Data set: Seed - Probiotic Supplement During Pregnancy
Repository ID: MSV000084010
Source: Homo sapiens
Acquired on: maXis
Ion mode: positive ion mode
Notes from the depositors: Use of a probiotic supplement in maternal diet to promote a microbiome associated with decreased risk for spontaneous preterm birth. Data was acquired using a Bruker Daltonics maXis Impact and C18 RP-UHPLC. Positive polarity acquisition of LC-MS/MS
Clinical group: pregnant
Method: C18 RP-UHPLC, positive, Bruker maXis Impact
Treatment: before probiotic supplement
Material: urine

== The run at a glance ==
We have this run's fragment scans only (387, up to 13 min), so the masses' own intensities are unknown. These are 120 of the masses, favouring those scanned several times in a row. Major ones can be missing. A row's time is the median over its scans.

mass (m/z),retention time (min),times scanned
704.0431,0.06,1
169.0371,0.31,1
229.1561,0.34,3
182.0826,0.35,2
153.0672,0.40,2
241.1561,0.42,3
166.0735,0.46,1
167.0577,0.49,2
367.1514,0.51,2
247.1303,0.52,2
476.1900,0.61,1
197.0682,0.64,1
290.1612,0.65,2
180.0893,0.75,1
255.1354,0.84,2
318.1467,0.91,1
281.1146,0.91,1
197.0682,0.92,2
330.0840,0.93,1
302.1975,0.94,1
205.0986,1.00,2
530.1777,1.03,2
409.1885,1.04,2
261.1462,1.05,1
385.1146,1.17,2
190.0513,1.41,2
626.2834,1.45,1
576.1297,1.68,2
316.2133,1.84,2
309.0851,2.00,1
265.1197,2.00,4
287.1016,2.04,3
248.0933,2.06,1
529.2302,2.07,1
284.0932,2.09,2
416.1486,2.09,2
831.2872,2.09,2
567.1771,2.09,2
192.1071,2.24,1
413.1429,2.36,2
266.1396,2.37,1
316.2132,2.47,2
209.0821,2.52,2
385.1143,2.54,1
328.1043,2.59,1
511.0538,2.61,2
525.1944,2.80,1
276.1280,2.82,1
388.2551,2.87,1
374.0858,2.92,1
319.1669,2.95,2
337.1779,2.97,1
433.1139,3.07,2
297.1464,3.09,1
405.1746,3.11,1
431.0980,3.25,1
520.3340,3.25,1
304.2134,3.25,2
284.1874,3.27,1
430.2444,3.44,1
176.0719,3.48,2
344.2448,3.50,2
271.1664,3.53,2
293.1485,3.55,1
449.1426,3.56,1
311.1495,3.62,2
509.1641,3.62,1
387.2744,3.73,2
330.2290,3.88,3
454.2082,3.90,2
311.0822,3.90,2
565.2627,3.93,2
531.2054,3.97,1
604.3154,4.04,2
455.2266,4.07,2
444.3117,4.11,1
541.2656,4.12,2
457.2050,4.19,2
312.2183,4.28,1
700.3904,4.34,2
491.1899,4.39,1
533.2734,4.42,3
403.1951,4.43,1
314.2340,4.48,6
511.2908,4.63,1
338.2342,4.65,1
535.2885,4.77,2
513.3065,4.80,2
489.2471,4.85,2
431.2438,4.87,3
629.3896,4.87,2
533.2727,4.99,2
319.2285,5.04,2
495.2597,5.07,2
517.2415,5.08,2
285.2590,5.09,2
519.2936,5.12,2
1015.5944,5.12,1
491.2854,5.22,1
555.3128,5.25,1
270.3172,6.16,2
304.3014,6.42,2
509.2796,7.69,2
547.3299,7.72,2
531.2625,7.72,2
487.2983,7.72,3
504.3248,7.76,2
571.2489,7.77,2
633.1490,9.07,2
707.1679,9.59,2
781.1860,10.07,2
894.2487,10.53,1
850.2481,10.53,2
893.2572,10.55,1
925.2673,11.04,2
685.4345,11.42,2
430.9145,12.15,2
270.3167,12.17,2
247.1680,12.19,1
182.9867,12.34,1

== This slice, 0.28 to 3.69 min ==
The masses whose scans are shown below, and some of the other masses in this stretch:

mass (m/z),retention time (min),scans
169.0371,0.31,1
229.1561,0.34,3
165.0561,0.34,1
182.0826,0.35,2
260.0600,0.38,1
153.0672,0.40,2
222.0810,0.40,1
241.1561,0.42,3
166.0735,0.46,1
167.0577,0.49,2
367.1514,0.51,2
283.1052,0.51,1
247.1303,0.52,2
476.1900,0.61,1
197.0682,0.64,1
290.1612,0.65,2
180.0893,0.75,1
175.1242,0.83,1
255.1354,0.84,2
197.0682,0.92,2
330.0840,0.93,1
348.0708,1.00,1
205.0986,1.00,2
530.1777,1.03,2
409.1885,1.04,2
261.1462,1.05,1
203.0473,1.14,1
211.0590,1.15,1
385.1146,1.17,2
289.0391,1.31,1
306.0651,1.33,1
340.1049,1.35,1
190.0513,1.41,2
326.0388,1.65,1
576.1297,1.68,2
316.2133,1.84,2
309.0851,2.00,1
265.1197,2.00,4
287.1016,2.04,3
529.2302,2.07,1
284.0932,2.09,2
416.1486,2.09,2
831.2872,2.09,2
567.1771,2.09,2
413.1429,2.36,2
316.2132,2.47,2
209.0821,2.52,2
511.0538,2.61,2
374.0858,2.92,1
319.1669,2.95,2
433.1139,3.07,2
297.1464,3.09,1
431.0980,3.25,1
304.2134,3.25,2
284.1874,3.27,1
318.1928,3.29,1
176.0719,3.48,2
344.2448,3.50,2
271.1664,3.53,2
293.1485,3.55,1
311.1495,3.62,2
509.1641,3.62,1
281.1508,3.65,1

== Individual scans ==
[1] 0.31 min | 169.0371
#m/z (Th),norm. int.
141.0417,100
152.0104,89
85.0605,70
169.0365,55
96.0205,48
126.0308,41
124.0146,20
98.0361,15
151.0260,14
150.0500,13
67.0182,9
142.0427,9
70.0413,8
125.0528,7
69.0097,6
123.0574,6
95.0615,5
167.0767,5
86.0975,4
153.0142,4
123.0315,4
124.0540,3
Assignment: [M+H]+ of C5H4N4O3; best candidate, uncertain: Uric acid, O=c1[nH]c(=O)c2[nH]c(O)nc2[nH]1. Class: Imidazopyrimidines.
Assigned peaks:
169.0365 C5H5N4O3+ precursor
151.0260 C5H3N4O2+ (loss of H2O)
141.0417 C4H5N4O2+ (loss of CO)
126.0308 C4H4N3O2+ (loss of HNCO)
124.0146 C4H2N3O2+ (loss of CH3NO)
98.0361 C3H4N3O+ (loss of C2HNO2)
96.0205 C3H2N3O+ (loss of C2H3NO2)
69.0097 C2HN2O+ (loss of C3H4N2O2)
Structure candidates for C5H4N4O3 [M+H]+, most likely first:
Uric acid, O=c1[nH]c(=O)c2[nH]c(O)nc2[nH]1 (62%)
2,4-dihydro-1H-pyrazolo[4,3-d]pyrimidine-3,5,7-trione, O=c1[nH]c(=O)c2[nH][nH]c(=O)c2[nH]1 (9%)
7-hydroxy-3,9-dihydropurine-2,8-dione, O=c1ncc2c([nH]1)[nH]c(=O)n2O (7%)
3-hydroxy-7,9-dihydropurine-2,8-dione, O=c1[nH]c2cnc(=O)n(O)c2[nH]1 (6%)
(2,4,6-trioxo-1,3-diazinan-5-yl)cyanamide, N#CNC1C(=O)NC(=O)NC1=O (4%)
something else (12%)

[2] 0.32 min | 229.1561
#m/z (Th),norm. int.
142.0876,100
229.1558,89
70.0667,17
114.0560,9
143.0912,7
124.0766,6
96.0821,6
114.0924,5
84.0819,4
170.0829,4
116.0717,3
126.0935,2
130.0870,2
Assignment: [M]+ of C11H21N2O3; best candidate, uncertain: Tmap, CC(C(=O)N1CCCC1C(=O)[O-])[N+](C)(C)C.
Assigned peaks:
229.1558 C11H21N2O3+ precursor
170.0829 C8H12NO3+ (loss of C3H9N)
142.0876 C7H12NO2+ (loss of C4H9NO)
124.0766 C7H10NO+ (loss of C4H11NO2)
114.0924 C6H12NO+ (loss of C5H9NO2)
114.0560 C5H8NO2+ (loss of C6H13NO)
96.0821 C6H10N+ (loss of C5H11NO3)
84.0819 C5H10N+ (loss of C6H11NO3)
70.0667 C4H8N+ (loss of C7H13NO3)
Structure candidates, most likely first:
Tmap, CC(C(=O)N1CCCC1C(=O)[O-])[N+](C)(C)C as [M]+ (68%)
C[N+](C)(C)CCC(=O)N1CCCC1C(=O)O as [M]+ (in silico) (3%)
something else (29%)

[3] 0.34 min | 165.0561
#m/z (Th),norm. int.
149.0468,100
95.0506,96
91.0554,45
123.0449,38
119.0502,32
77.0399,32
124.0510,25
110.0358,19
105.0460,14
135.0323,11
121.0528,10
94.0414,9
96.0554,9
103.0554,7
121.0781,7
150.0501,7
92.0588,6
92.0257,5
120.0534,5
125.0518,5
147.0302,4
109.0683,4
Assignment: Best ion formula, uncertain: C9H9O3+.
Assigned peaks:
123.0449 C7H7O2+ (loss of C2H2O)
119.0502 C8H7O+ (loss of CH2O2)
103.0554 C8H7+ (loss of CH2O3)
95.0506 C6H7O+ (loss of C3H2O2)
91.0554 C7H7+ (loss of C2H2O3)
77.0399 C6H5+ (loss of C3H4O3)

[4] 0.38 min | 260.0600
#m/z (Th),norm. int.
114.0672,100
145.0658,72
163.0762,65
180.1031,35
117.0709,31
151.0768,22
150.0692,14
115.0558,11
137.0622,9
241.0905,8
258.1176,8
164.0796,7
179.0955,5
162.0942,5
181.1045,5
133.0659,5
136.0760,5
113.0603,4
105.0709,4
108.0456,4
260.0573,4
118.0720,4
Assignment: C10H14NO5S+; most likely C10H13NO5S as [M+H]+. No structure assigned.
Assigned peaks:
180.1031 C10H14NO2+ (loss of SO3)
163.0762 C10H11O2+ (loss of H3NO3S)
151.0768 C9H11O2+ (loss of CH3NO3S)
150.0692 C9H10O2+•
136.0760 C8H10NO+ (loss of C2H4O4S)
133.0659 C9H9O+ (loss of CH5NO4S)
117.0709 C9H9+ (loss of CH5NO5S)
115.0558 C9H7+
113.0603 C6H9O2+ (loss of C4H5NO3S)
108.0456 C6H6NO+ (loss of C4H8O4S)
105.0709 C8H9+ (loss of C2H5NO5S)
Structure candidates for C10H13NO5S [M+H]+, most likely first:
CC1NCCc2cc(O)c(OS(=O)(=O)O)cc21 (in silico) (4%)
O=S(=O)(O)CC1NCCc2cc(O)c(O)cc21 (4%)
CC1NCCc2cc(OS(=O)(=O)O)c(O)cc21 (in silico) (4%)
something else (88%)

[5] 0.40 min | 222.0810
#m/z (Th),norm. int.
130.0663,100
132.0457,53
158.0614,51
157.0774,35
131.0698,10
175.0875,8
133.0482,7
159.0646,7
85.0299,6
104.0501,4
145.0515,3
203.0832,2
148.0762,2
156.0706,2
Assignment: Best ion formula, uncertain: C8H16NO4S+. This spectrum alone may not be enough to confirm it.

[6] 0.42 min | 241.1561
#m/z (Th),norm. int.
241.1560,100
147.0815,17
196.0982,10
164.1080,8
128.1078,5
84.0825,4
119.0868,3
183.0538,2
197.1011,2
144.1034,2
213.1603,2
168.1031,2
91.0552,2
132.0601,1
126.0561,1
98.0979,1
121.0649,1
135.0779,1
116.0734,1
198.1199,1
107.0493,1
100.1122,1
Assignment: Best ion formula, uncertain: C12H21N2O3+.
Assigned peaks:
241.1560 C12H21N2O3+ precursor
213.1603 C11H21N2O2+ (loss of CO)
196.0982 C10H14NO3+ (loss of C2H7N)
168.1031 C9H14NO2+ (loss of C3H7NO)
164.1080 C10H14NO+ (loss of C2H7NO2)
147.0815 C10H11O+
144.1034 C7H14NO2+ (loss of C5H7NO)
135.0779 C4H11N2O3+ (loss of C8H10)
128.1078 C7H14NO+ (loss of C5H7NO2)
126.0561 C6H8NO2+ (loss of C6H13NO)
121.0649 C8H9O+ (loss of C4H12N2O2)
119.0868 C9H11+ (loss of C3H10N2O3)
107.0493 C7H7O+ (loss of C5H14N2O2)
100.1122 C6H14N+ (loss of C6H7NO3)
98.0979 C6H12N+ (loss of C6H9NO3)
91.0552 C7H7+ (loss of C5H14N2O3)
84.0825 C5H10N+ (loss of C7H11NO3)

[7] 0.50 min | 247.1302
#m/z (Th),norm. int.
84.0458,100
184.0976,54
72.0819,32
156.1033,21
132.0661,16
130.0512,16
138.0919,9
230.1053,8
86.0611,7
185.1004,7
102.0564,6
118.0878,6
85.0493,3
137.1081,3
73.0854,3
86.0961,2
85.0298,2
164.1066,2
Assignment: [M+H]+ of C10H18N2O5; best candidate, uncertain: gamma-glutamylvaline, CC(C)C(NC(=O)CCC(N)C(=O)O)C(=O)O. Class: Carboxylic acids and derivatives.
Assigned peaks:
230.1053 C10H16NO5+ (loss of NH3)
184.0976 C9H14NO3+ (loss of CH5NO2)
156.1033 C8H14NO2+ (loss of C2H5NO3)
138.0919 C8H12NO+ (loss of C2H7NO4)
132.0661 C5H10NO3+ (loss of C5H9NO2)
130.0512 C5H8NO3+ (loss of C5H11NO2)
118.0878 C5H12NO2+ (loss of C5H7NO3)
102.0564 C4H8NO2+ (loss of C6H11NO3)
86.0611 C4H8NO+ (loss of C6H11NO4)
84.0458 C4H6NO+ (loss of C6H13NO4)
72.0819 C4H10N+ (loss of C6H9NO5)
Structure candidates for C10H18N2O5 [M+H]+, most likely first:
gamma-glutamylvaline, CC(C)C(NC(=O)CCC(N)C(=O)O)C(=O)O (55%)
2-amino-5-[[(1S)-1-carboxybutyl]amino]-5-oxopentanoic acid, CCCC(NC(=O)CCC(N)C(=O)O)C(=O)O (4%)
H-glu-val-oh, CC(C)C(NC(=O)C(N)CCC(=O)O)C(=O)O (3%)
something else (38%)

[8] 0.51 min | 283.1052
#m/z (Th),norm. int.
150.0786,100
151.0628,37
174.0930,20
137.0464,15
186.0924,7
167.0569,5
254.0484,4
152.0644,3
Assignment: C11H15N4O5+; most likely C11H14N4O5 as [M+H]+. No structure assigned.

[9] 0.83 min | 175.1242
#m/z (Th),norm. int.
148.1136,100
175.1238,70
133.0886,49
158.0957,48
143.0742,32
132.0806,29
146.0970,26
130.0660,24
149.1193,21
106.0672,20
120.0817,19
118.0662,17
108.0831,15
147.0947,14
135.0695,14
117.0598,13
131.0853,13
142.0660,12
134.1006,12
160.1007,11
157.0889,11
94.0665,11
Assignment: C11H15N2+; most likely C11H14N2 as [M+H]+. No structure assigned.

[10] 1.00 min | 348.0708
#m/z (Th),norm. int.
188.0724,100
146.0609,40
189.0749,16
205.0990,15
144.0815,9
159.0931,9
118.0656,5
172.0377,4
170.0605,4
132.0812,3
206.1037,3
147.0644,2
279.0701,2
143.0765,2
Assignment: C14H15NNaO8+; most likely C14H15NO8 as [M+Na]+. No structure assigned. A better scan would help confirm this.
Assigned peaks:
188.0724 C11H10NO2+ (loss of C3H5NaO6)
146.0609 C9H8NO+
144.0815 C10H10N+
118.0656 C8H8N+

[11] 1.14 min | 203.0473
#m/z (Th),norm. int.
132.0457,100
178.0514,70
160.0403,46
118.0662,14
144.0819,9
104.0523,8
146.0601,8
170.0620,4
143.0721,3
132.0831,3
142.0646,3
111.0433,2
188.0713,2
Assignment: Not annotated.

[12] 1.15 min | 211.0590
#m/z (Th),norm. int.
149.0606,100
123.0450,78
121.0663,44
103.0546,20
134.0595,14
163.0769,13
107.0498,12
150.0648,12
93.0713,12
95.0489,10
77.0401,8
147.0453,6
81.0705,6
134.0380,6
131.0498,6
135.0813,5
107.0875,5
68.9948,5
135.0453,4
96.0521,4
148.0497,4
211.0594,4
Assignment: C8H12NaO5+; most likely C8H12O5 as [M+Na]+. No structure assigned. This ion alone may not settle the call.
Assigned peaks:
211.0594 C8H12NaO5+ precursor
135.0453 C8H7O2+
123.0450 C7H7O2+
107.0498 C7H7O+
103.0546 C8H7+
95.0489 C6H7O+ (loss of C2H5NaO4)
93.0713 C7H9+ (loss of CH3NaO5)
81.0705 C6H9+ (loss of C2H3NaO5)
77.0401 C6H5+
68.9948 CH2NaO2+ (loss of C7H10O3)

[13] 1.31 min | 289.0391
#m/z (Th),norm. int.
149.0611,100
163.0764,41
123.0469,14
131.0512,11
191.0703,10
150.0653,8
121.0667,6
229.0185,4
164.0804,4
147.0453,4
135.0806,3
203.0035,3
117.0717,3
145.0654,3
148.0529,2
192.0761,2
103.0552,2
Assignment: C11H13O7S+; most likely C11H12O7S as [M+H]+. No structure assigned.
Assigned peaks:
229.0185 C9H9O5S+ (loss of C2H4O2)
163.0764 C10H11O2+ (loss of CH2O5S)
149.0611 C9H9O2+ (loss of C2H4O5S)
131.0512 C9H7O+ (loss of C2H6O6S)
121.0667 C8H9O+ (loss of C3H4O6S)

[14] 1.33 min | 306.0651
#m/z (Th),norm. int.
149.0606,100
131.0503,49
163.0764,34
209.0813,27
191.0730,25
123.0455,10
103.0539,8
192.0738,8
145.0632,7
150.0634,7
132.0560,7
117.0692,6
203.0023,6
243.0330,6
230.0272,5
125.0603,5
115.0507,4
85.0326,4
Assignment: Comes out with scan 13, and together they fit one molecule, C11H12O7S, as [M+H]+ there and [M+NH4]+ here. That would make the ion C11H16NO7S+.
Assigned peaks:
243.0330 C10H11O5S+ (loss of CH5NO2)
209.0813 C11H13O4+ (loss of H3NO3S)
203.0023 C7H7O5S+ (loss of C4H9NO2)
163.0764 C10H11O2+ (loss of CH5NO5S)
149.0606 C9H9O2+ (loss of C2H7NO5S)
131.0503 C9H7O+
125.0603 C7H9O2+ (loss of C4H7NO5S)
123.0455 C7H7O2+ (loss of C4H9NO5S)

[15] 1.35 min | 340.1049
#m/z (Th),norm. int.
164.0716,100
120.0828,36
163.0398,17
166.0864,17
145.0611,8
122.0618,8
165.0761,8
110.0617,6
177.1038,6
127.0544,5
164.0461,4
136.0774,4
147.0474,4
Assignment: Best ion formula, uncertain: C15H18NO8+.
Assigned peaks:
164.0716 C9H10NO2+ (loss of C6H8O6)
163.0398 C9H7O3+ (loss of C6H11NO5)
127.0544 C10H7+
122.0618 C7H8NO+
120.0828 C8H10N+
110.0617 C6H8NO+

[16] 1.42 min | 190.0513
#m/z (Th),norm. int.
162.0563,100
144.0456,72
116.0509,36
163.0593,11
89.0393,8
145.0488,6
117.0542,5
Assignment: [M+H]+ of C10H7NO3, probably Kynurenic acid, O=C(O)c1cc(=O)c2ccccc2[nH]1.
Assigned peaks:
162.0563 C9H8NO2+ (loss of CO)
144.0456 C9H6NO+ (loss of CH2O2)
116.0509 C8H6N+ (loss of C2H2O3)
89.0393 C7H5+ (loss of C3H3NO3)
Structure candidates for C10H7NO3 [M+H]+, most likely first:
Kynurenic acid, O=C(O)c1cc(=O)c2ccccc2[nH]1 (79%)
8-hydroxy-2-quinolinecarboxylic acid, O=C(O)c1ccc2cccc(O)c2n1 (5%)
something else (16%)

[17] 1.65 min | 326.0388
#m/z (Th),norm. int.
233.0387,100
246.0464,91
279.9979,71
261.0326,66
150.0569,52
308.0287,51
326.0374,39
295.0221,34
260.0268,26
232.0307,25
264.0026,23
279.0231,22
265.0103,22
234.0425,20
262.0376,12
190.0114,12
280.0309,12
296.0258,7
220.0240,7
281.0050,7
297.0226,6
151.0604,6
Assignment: [M+H]+ of C11H11N5O3S2, probably Urothion, CSc1c(C(O)CO)sc2nc3nc(N)[nH]c(=O)c3nc12.
Assigned peaks:
326.0374 C11H12N5O3S2+ precursor
308.0287 C11H10N5O2S2+ (loss of H2O)
295.0221 C10H9N5O2S2+•
279.9979 C9H6N5O2S2+ (loss of C2H6O)
265.0103 C9H7N5OS2+•
264.0026 C9H6N5OS2+ (piece *c1sc2nc3nc(N)[nH]c(=O)c3nc2c1SC)
261.0326 C10H7N5O2S+•
260.0268 C10H6N5O2S+
246.0464 C10H8N5OS+ (loss of CH4O2S)
232.0307 C9H6N5OS+ (loss of C2H6O2S)
190.0114 C5H8N3OS2+ (loss of C6H4N2O2)
150.0569 C8H8NO2+ (loss of C3H4N4OS2)
Structure candidates for C11H11N5O3S2 [M+H]+, most likely first:
Urothion, CSc1c(C(O)CO)sc2nc3nc(N)[nH]c(=O)c3nc12 (77%)
something else (23%)

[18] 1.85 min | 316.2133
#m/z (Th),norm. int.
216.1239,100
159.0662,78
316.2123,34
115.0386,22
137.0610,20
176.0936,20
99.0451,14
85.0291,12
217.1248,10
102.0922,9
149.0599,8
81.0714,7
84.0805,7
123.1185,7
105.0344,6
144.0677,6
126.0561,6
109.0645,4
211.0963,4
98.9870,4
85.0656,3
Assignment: [M+H]+ of C16H29NO5; best candidate, uncertain: COC(=O)CCC(=O)OCCN1C(C)(C)CC(O)CC1(C)C.
Assigned peaks:
316.2123 C16H30NO5+ precursor
216.1239 C10H18NO4+ (loss of C6H12O)
176.0936 C7H14NO4+ (loss of C9H16O)
159.0662 C7H11O4+ (loss of C9H19NO)
149.0599 C9H9O2+
144.0677 C6H10NO3+ (loss of C10H20O2)
137.0610 C8H9O2+
126.0561 C6H8NO2+ (loss of C10H22O3)
123.1185 C9H15+ (loss of C7H15NO5)
105.0344 C7H5O+
102.0922 C5H12NO+
99.0451 C5H7O2+
85.0291 C4H5O2+
84.0805 C5H10N+
81.0714 C6H9+
Structure candidates for C16H29NO5 [M+H]+, most likely first:
COC(=O)CCC(=O)OCCN1C(C)(C)CC(O)CC1(C)C (63%)
C=C(CC(=O)OC)OOCCN1C(C)(C)CC(O)CC1(C)C (6%)
COC(=O)CCC(=O)OCCN1C(C)(C)CCC(O)C1(C)C (3%)
something else (28%)

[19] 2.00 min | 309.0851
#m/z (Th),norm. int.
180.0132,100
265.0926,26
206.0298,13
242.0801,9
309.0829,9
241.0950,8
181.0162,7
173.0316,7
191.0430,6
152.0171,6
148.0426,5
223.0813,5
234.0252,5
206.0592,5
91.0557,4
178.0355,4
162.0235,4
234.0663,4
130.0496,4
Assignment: Ranked ion formulas (unconfirmed): C12H13N4O6+, score 0.24.

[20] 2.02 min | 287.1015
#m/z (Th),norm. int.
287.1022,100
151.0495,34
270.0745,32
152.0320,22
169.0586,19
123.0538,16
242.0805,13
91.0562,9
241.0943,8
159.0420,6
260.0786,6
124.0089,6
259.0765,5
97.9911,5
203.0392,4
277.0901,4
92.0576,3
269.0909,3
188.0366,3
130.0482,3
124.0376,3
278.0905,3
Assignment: [M+Na]+ of C13H16N2O4: Phenylacetylglutamine, NC(=O)CCC(NC(=O)Cc1ccccc1)C(=O)O. Class: Carboxylic acids and derivatives.
Assigned peaks:
287.1022 C13H16N2NaO4+ precursor
270.0745 C13H13NNaO4+ (loss of NH3)
269.0909 C13H14N2NaO3+ (loss of H2O)
260.0786 C11H13N2NaO4+•
242.0805 C12H13NNaO3+ (loss of CH3NO)
188.0366 C10H6NO3+
169.0586 C5H10N2NaO3+ (loss of C8H6O)
152.0320 C5H7NNaO3+ (loss of C8H9NO)
151.0495 C5H8N2NaO2+ (loss of C8H8O2)
130.0482 C3H9NNaO3+ (loss of C10H7NO)
124.0376 C4H7NNaO2+ (loss of C9H9NO2)
123.0538 C4H8N2NaO+ (loss of C9H8O3)
Structure candidates for C13H16N2O4 [M+Na]+, most likely first:
Phenylacetylglutamine, NC(=O)CCC(NC(=O)Cc1ccccc1)C(=O)O (95%)
something else (5%)

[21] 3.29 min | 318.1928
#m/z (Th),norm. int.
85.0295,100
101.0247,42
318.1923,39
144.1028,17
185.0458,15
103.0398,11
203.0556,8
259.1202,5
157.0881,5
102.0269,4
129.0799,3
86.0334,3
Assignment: acylcarnitine; CAR 8:1;O2; C15H27NO6; [M+H]+. The places of the oxygens and of any double bond are not determined.
Assigned peaks:
318.1923 C15H28NO6+ precursor
259.1202 C12H19O6+ (loss of C3H9N)
203.0556 C8H11O6+ (loss of C7H17N)
157.0881 C8H13O3+ (loss of C7H15NO3)
144.1028 C7H14NO2+ (loss of C8H14O4)
103.0398 C4H7O3+
101.0247 C4H5O3+
85.0295 C4H5O2+

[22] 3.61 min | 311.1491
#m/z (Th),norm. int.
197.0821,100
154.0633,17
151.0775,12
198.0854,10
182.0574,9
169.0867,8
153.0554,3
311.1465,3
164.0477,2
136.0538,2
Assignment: C16H23O6+; most likely C16H22O6 as [M+H]+. No structure assigned.
Assigned peaks:
197.0821 C10H13O4+ (loss of C6H10O2)
169.0867 C9H13O3+ (loss of C7H10O3)
154.0633 C8H10O3+•
151.0775 C9H11O2+ (loss of C7H12O4)
Structure candidates for C16H22O6 [M+H]+, most likely first:
COC1=C(OC)C(=O)C(CCC(C)CCC(=O)O)=C(C)C1=O (23%)
COc1c(O)c(C)c2c(c1OC)OC(C)(CCC(=O)O)CC2 (14%)
something else (63%)

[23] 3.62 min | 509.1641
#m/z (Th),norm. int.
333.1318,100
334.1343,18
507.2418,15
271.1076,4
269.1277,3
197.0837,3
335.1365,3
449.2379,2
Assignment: Best ion formula, uncertain: C22H30NaO12+. A better scan would help confirm this.
Assigned peaks:
333.1318 C16H22NaO6+ (loss of C6H8O6)

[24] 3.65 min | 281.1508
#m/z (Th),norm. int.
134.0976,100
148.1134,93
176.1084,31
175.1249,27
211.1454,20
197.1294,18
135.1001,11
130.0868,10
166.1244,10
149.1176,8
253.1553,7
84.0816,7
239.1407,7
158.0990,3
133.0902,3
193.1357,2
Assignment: C14H21N2O4+; most likely C14H20N2O4 as [M+H]+. No structure assigned.
Assigned peaks:
253.1553 C13H21N2O3+ (loss of CO)
239.1407 C12H19N2O3+ (loss of C2H2O)
211.1454 C11H19N2O2+ (loss of C3H2O2)
197.1294 C10H17N2O2+ (loss of C4H4O2)
176.1084 C11H14NO+ (loss of C3H7NO3)
175.1249 C11H15N2+ (loss of C3H6O4)
166.1244 C10H16NO+ (loss of C4H5NO3)
148.1134 C10H14N+ (loss of C4H7NO4)
134.0976 C9H12N+ (loss of C5H9NO4)
130.0868 C6H12NO2+ (loss of C8H9NO2)
84.0816 C5H10N+ (loss of C9H11NO4)
Structure candidates for C14H20N2O4 [M+H]+, most likely first:
CC(=O)NC(CCCCn1c(C)ccc1C=O)C(=O)O (in silico) (17%)
something else (83%)

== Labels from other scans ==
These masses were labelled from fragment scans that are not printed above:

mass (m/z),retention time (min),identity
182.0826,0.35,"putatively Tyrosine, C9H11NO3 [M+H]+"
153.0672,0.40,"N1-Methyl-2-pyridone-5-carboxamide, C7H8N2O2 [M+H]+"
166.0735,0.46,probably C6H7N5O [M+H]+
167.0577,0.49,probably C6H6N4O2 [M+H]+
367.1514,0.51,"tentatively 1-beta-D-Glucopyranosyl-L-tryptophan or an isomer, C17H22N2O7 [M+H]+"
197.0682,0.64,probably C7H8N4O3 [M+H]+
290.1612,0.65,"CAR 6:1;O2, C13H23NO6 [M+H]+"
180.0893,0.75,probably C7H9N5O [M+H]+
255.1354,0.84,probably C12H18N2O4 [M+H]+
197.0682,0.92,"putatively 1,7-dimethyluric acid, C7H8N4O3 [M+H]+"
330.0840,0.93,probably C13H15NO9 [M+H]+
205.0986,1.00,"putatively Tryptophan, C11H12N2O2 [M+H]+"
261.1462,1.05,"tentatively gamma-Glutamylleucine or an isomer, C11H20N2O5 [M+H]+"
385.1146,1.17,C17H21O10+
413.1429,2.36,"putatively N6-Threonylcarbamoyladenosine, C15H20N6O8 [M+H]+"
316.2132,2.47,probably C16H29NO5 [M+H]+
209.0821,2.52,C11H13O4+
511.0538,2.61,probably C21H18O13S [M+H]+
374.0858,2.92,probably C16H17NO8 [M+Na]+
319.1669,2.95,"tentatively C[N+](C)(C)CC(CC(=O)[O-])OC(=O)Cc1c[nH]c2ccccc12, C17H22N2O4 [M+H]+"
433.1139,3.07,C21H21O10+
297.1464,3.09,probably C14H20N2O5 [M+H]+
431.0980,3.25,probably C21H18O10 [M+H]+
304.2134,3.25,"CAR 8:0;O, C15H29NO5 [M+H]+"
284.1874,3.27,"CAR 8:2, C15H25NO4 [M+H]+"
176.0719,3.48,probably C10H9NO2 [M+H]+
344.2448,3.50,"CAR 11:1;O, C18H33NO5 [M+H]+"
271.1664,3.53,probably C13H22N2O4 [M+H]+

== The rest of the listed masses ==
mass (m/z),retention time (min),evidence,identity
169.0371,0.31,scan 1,"tentatively Uric acid, C5H4N4O3 [M+H]+"
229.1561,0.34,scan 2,"tentatively Tmap, C11H21N2O3 [M]+"
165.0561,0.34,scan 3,tentatively C9H9O3+
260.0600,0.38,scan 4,probably C10H13NO5S [M+H]+
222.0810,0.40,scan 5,tentatively C8H16NO4S+
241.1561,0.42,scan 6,tentatively C12H21N2O3+
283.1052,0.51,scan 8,probably C11H14N4O5 [M+H]+
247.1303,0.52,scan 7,"tentatively gamma-glutamylvaline, C10H18N2O5 [M+H]+"
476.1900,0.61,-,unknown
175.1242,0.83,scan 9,probably C11H14N2 [M+H]+
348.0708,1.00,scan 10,probably C14H15NO8 [M+Na]+
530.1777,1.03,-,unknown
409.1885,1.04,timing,probably [2M+H]+ of the molecule that gives 205.0986 (putatively Tryptophan)
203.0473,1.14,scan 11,unknown
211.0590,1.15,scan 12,probably C8H12O5 [M+Na]+
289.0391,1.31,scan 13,probably C11H12O7S [M+H]+
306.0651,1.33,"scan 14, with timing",probably [M+NH4]+ of the molecule that gives 289.0391 (C11H12O7S)
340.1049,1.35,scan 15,tentatively C15H18NO8+
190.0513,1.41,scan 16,"likely Kynurenic acid, C10H7NO3 [M+H]+"
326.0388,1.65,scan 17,"likely Urothion, C11H11N5O3S2 [M+H]+"
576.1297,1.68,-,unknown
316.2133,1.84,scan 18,"tentatively COC(=O)CCC(=O)OCCN1C(C)(C)CC(O)CC1(C)C, C16H29NO5 [M+H]+, usually a lab contaminant"
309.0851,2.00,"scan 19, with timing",probably [M+2Na-H]+ of the molecule that gives 287.1016 (Phenylacetylglutamine)
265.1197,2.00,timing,probably [M+H]+ of the molecule that gives 287.1016 (Phenylacetylglutamine)
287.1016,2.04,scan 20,"Phenylacetylglutamine, C13H16N2O4 [M+Na]+"
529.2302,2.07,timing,probably [2M+H]+ of the molecule that gives 287.1016 (Phenylacetylglutamine)
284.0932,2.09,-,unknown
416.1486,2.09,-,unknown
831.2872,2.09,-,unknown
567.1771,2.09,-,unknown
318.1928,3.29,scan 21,"CAR 8:1;O2, C15H27NO6 [M+H]+"
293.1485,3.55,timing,probably [M+Na]+ of the molecule that gives 271.1664 (C13H22N2O4)
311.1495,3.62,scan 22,probably C16H22O6 [M+H]+
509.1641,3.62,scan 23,tentatively C22H30NaO12+
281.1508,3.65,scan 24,probably C14H20N2O4 [M+H]+

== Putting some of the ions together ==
- At 1.00 min, 2 masses probably come from one molecule, putatively Tryptophan (C11H12N2O2): 205.0986 [M+H]+ and 409.1885 [2M+H]+.
- At 1.31 min, 2 masses probably come from one molecule, C11H12O7S: 289.0391 [M+H]+ and 306.0651 [M+NH4]+.
- At 2.04 min, 4 masses probably come from one molecule, Phenylacetylglutamine (C13H16N2O4): 287.1016 [M+Na]+, 265.1197 [M+H]+, 309.0851 [M+2Na-H]+ and 529.2302 [2M+H]+.
- At 3.53 min, 2 masses probably come from one molecule, C13H22N2O4: 271.1664 [M+H]+ and 293.1485 [M+Na]+.